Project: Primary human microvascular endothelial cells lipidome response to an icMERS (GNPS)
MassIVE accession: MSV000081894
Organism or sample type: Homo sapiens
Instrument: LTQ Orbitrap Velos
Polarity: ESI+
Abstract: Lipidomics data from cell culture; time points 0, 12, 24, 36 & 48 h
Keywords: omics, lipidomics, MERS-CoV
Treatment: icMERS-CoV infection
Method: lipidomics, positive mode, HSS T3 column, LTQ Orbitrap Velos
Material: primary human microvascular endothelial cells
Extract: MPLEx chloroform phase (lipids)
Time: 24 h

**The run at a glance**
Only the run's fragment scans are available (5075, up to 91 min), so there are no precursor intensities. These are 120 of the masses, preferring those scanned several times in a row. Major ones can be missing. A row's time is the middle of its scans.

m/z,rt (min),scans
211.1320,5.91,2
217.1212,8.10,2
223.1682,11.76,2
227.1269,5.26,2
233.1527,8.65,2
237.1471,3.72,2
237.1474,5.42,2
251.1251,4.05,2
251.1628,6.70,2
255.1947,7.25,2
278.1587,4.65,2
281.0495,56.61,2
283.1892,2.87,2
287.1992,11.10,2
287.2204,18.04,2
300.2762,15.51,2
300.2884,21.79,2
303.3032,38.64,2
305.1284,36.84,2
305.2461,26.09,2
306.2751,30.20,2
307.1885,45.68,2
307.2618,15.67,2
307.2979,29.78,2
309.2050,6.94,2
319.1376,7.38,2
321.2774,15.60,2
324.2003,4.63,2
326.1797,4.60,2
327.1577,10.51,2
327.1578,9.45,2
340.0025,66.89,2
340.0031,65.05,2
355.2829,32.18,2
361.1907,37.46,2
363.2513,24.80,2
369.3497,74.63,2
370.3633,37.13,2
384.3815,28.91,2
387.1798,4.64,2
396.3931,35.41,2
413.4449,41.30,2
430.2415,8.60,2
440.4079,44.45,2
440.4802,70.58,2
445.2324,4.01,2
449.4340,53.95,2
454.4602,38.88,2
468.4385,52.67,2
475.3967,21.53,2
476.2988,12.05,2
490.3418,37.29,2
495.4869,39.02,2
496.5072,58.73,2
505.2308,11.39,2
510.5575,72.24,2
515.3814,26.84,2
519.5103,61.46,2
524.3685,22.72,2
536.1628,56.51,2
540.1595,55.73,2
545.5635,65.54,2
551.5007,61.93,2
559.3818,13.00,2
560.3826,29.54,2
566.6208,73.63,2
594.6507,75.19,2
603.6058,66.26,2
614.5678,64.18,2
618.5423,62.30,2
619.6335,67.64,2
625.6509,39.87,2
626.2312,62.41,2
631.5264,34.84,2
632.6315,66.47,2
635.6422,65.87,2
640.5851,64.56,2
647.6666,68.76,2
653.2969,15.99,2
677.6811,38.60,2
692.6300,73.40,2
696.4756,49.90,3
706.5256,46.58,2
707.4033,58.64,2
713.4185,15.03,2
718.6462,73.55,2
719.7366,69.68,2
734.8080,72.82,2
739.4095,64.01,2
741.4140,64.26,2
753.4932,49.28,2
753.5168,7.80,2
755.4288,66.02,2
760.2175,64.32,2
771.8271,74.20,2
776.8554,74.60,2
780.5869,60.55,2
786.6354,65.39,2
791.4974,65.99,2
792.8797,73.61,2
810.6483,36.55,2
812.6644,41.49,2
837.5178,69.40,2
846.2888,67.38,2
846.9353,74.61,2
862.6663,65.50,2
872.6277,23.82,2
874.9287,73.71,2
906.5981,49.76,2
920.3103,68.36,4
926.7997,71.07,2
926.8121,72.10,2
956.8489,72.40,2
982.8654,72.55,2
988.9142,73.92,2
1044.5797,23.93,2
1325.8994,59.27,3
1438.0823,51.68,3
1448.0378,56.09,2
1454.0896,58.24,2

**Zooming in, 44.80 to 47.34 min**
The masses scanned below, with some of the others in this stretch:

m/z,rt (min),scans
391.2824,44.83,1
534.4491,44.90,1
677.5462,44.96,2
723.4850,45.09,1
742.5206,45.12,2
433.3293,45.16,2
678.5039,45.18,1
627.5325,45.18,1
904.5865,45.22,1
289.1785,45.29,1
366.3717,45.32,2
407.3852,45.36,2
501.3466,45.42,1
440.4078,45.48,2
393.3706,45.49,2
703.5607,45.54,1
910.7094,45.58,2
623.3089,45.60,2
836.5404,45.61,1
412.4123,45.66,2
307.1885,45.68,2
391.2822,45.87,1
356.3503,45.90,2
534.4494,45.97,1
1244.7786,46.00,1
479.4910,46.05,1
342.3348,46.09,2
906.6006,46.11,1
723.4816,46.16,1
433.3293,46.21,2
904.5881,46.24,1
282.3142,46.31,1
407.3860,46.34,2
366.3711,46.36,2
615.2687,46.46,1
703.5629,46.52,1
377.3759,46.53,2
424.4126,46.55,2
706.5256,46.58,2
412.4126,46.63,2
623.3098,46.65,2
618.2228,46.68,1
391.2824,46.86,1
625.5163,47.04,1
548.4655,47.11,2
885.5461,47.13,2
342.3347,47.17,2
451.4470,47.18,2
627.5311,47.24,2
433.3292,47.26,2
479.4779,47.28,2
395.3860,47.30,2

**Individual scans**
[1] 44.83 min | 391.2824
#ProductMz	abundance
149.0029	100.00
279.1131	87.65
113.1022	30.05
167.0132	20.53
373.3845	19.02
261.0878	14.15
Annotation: Ion formula probably C24H39O4+. A better scan would help confirm this. Much of the strong signal is not assigned to this ion.

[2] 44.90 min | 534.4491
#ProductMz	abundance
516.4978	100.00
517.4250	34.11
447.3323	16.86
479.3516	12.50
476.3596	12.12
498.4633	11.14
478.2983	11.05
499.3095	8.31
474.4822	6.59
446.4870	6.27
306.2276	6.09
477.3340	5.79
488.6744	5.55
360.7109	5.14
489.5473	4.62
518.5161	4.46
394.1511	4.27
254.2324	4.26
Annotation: Ion formula probably C33H60NO4+.

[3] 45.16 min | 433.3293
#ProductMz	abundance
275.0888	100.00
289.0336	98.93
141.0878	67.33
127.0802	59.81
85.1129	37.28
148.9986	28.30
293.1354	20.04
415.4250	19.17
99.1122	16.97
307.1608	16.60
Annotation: Composition C27H45O4+; not identified further. A better scan would help confirm this. Much of the strong signal is not assigned to this ion.

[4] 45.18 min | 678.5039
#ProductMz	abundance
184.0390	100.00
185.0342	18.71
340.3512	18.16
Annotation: Ion formula probably C36H73NO8P+. A better scan would help confirm this.

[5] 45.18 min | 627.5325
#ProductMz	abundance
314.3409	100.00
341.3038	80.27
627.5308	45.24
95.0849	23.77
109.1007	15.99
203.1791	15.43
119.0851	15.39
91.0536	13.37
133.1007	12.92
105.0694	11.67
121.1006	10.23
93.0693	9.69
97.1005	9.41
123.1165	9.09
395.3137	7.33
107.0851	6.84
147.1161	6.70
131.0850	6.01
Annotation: Composition C41H71O4+; not identified further.

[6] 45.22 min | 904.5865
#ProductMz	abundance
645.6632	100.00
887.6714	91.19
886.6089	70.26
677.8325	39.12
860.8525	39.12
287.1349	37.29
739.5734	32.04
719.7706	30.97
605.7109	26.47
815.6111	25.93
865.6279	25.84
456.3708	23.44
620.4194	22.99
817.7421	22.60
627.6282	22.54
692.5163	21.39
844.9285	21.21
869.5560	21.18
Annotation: Ion formula probably C47H87NO13P+. A better scan would help confirm this. Much of the strong signal is not assigned to this ion.

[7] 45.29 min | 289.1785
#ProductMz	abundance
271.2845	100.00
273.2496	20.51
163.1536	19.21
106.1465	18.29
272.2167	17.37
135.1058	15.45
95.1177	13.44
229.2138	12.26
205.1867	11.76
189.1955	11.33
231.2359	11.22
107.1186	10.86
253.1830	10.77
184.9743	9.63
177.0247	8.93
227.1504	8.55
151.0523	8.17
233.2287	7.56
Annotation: Ion formula probably C18H25O3+. A better scan would help confirm this. Much of the strong signal is not assigned to this ion.

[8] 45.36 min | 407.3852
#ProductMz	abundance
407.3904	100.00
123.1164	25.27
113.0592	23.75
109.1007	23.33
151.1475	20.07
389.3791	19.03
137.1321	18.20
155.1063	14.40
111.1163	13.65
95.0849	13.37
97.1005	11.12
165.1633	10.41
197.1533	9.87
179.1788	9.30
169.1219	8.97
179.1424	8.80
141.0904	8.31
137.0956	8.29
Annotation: By mass alone: 151.1475 C11H19+, 137.1321 C10H17+, 123.1164 C9H15+, 113.0592 C6H9O2+, 109.1007 C8H13+. Formula candidates: C27H51O2+ 0.65. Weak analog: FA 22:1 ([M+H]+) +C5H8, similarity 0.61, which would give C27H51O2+.

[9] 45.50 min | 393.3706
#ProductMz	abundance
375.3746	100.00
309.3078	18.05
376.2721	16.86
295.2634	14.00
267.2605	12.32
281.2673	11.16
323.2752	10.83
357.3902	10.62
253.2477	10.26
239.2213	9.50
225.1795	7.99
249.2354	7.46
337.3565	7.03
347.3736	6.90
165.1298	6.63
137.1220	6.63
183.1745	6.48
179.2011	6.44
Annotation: Ion formula probably C26H49O2+. A better scan would help confirm this. Much of the strong signal is not assigned to this ion.

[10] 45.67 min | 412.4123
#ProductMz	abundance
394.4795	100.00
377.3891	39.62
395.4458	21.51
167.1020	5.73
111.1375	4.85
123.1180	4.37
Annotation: Ion formula probably C26H54NO2+. Much of the strong signal is not assigned to this ion.

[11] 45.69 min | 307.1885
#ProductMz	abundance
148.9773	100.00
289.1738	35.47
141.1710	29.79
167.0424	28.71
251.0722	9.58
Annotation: Composition C18H27O4+; not identified further. A better scan would help confirm this. Much of the strong signal is not assigned to this ion.

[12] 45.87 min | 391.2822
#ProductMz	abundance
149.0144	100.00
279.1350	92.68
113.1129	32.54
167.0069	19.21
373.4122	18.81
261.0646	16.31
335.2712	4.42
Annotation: Composition C24H39O4+; not identified further. A better scan would help confirm this. Much of the strong signal is not assigned to this ion.

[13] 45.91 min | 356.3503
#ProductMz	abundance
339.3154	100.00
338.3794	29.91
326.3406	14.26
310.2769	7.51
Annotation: Mass differences fit CH2O to 326.3406. Ion formula probably C22H46NO2+.

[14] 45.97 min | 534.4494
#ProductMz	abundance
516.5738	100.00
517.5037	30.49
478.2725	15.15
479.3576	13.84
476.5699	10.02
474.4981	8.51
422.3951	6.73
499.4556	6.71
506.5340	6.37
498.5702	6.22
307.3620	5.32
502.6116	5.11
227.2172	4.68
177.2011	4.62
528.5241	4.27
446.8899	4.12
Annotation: Ion formula probably C33H60NO4+. A better scan would help confirm this. Much of the strong signal is not assigned to this ion.

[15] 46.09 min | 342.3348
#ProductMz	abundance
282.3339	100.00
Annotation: Composition C21H44NO2+; not identified further. A better scan would help confirm this.

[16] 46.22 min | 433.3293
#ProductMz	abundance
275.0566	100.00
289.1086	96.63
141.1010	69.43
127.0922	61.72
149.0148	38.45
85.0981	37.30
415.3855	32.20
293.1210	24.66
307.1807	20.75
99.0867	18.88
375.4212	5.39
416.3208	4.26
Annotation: Composition C27H45O4+; not identified further. A better scan would help confirm this. Much of the strong signal is not assigned to this ion.

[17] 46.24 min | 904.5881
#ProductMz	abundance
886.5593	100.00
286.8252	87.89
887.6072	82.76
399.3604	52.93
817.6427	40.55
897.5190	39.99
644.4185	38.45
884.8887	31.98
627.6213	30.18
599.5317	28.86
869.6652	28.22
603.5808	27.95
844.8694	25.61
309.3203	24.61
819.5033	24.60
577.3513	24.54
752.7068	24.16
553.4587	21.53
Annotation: Ion formula probably C47H87NO13P+.

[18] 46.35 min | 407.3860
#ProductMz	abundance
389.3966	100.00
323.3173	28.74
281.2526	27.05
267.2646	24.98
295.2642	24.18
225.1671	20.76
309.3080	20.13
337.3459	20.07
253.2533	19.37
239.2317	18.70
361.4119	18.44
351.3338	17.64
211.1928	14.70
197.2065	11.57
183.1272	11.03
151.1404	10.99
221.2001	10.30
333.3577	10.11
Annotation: Composition C27H51O2+; not identified further. A better scan would help confirm this. Much of the strong signal is not assigned to this ion.

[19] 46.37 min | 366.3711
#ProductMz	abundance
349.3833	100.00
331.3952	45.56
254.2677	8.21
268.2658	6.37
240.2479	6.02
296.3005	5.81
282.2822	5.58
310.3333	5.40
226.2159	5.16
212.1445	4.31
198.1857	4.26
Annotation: Composition C24H48NO+; not identified further. A better scan would help confirm this. Much of the strong signal is not assigned to this ion.

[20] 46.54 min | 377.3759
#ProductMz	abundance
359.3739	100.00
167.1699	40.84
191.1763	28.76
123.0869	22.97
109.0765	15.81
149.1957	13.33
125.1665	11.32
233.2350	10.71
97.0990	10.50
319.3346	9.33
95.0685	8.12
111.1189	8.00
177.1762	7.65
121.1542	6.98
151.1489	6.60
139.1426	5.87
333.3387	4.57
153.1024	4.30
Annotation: Ion formula probably C26H49O+. A better scan would help confirm this. Much of the strong signal is not assigned to this ion.

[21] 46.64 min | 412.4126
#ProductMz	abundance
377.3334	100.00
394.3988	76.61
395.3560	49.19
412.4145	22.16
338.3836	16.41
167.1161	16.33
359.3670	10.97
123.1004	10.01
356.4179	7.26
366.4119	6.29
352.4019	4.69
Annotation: Ion formula probably C26H54NO2+. Much of the strong signal is not assigned to this ion.

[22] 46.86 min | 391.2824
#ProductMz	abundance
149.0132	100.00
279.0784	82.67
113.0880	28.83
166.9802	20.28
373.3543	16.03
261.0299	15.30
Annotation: Ion formula probably C24H39O4+. A better scan would help confirm this. Much of the strong signal is not assigned to this ion.

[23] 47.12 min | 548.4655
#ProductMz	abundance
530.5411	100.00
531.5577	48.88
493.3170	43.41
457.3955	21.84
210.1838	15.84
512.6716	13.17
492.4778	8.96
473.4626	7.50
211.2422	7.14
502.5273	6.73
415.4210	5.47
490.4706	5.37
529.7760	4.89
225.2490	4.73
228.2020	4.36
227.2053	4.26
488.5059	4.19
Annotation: Ion formula probably C34H62NO4+. A better scan would help confirm this. Much of the strong signal is not assigned to this ion.

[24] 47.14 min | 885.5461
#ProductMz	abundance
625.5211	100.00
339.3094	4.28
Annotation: Composition C47H82O13P+; not identified further. A better scan would help confirm this.

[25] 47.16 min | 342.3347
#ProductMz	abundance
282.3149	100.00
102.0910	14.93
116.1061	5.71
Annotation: Mass differences fit C2H4O2 to 282.3149. C21H44NO2+; most likely C21H43NO2 as [M+H]+. No structure assigned.
Ranked candidates for C21H43NO2 [M+H]+: 3-(octadecylamino)propanoic acid, CCCCCCCCCCCCCCCCCCNCCC(=O)O 0.43; other 0.57

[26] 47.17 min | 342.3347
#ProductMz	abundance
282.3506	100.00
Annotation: Composition C21H44NO2+; not identified further. A better scan would help confirm this. Much of the strong signal is not assigned to this ion.

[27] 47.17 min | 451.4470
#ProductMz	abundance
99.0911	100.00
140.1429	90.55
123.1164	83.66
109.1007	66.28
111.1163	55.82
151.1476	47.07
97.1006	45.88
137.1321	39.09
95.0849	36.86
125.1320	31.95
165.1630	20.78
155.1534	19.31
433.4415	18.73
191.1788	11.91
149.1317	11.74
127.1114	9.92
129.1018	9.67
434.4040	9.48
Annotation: By mass alone: 140.1429 C9H18N+, 123.1164 C9H15+, 111.1163 C8H15+, 109.1007 C8H13+, 99.0911 C5H11N2+.

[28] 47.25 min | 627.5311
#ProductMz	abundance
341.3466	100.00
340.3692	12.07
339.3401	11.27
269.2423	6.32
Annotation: Composition C41H71O4+; not identified further. A better scan would help confirm this. Much of the strong signal is not assigned to this ion.

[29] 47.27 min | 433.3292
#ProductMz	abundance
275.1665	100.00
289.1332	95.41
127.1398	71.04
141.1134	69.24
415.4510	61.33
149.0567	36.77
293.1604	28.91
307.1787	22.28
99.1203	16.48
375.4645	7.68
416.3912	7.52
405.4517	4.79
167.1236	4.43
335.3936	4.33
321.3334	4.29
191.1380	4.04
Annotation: Composition C27H45O4+; not identified further. A better scan would help confirm this. Much of the strong signal is not assigned to this ion.

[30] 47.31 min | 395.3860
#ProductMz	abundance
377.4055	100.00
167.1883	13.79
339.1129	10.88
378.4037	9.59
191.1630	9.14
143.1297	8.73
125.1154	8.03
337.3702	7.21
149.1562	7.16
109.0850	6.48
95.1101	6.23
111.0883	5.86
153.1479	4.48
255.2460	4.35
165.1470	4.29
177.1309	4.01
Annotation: Composition C26H51O2+; not identified further. A better scan would help confirm this. Much of the strong signal is not assigned to this ion.

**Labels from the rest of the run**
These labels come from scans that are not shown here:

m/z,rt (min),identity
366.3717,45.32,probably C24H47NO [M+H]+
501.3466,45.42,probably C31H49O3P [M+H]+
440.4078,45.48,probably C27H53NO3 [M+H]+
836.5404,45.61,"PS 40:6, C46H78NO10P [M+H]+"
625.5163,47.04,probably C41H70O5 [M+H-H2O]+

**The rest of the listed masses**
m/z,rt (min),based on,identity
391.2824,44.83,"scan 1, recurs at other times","tentatively C24H39O4+ (the spectrum may be mixed) (perhaps background, or a peak's tail)"
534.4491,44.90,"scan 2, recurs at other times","tentatively C33H60NO4+ (perhaps background, or a peak's tail)"
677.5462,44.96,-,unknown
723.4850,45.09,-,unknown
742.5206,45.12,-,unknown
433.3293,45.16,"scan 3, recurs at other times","probably C27H45O4+ (the spectrum may be mixed) (perhaps background, or a peak's tail)"
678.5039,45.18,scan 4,tentatively C36H73NO8P+
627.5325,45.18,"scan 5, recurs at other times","C41H71O4+ (perhaps background, or a peak's tail)"
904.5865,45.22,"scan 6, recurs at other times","tentatively C47H87NO13P+ (the spectrum may be mixed) (perhaps background, or a peak's tail)"
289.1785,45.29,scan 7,tentatively C18H25O3+ (the spectrum may be mixed)
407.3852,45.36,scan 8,unknown
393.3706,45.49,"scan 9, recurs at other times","tentatively C26H49O2+ (the spectrum may be mixed) (perhaps background, or a peak's tail)"
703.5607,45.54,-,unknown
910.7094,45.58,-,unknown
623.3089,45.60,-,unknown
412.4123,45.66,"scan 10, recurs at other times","tentatively C26H54NO2+ (the spectrum may be mixed) (perhaps background, or a peak's tail)"
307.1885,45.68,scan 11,probably C18H27O4+ (the spectrum may be mixed)
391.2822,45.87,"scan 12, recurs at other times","probably C24H39O4+ (the spectrum may be mixed) (perhaps background, or a peak's tail)"
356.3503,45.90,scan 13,tentatively C22H46NO2+
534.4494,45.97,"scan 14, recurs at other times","tentatively C33H60NO4+ (the spectrum may be mixed) (perhaps background, or a peak's tail)"
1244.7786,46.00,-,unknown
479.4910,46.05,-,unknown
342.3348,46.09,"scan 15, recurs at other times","probably C21H44NO2+ (perhaps background, or a peak's tail)"
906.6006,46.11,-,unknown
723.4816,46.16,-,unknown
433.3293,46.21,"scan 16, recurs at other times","probably C27H45O4+ (the spectrum may be mixed) (perhaps background, or a peak's tail)"
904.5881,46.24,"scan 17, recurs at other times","tentatively C47H87NO13P+ (perhaps background, or a peak's tail)"
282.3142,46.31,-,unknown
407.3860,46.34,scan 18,probably C27H51O2+ (the spectrum may be mixed)
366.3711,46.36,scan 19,probably C24H48NO+ (the spectrum may be mixed)
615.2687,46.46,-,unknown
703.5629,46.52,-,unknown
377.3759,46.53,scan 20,tentatively C26H49O+ (the spectrum may be mixed)
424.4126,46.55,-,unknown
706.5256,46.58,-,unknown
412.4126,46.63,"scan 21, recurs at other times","tentatively C26H54NO2+ (the spectrum may be mixed) (perhaps background, or a peak's tail)"
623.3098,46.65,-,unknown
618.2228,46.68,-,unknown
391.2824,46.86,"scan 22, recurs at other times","tentatively C24H39O4+ (the spectrum may be mixed) (perhaps background, or a peak's tail)"
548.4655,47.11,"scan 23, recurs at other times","tentatively C34H62NO4+ (the spectrum may be mixed) (perhaps background, or a peak's tail)"
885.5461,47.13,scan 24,probably C47H82O13P+
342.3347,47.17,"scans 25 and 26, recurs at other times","probably C21H43NO2 [M+H]+ (perhaps background, or a peak's tail)"
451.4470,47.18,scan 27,unknown
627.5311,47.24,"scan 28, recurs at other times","probably C41H71O4+ (the spectrum may be mixed) (perhaps background, or a peak's tail)"
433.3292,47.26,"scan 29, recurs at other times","probably C27H45O4+ (the spectrum may be mixed) (perhaps background, or a peak's tail)"
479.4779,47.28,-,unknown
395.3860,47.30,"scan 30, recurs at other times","probably C26H51O2+ (the spectrum may be mixed) (perhaps background, or a peak's tail)"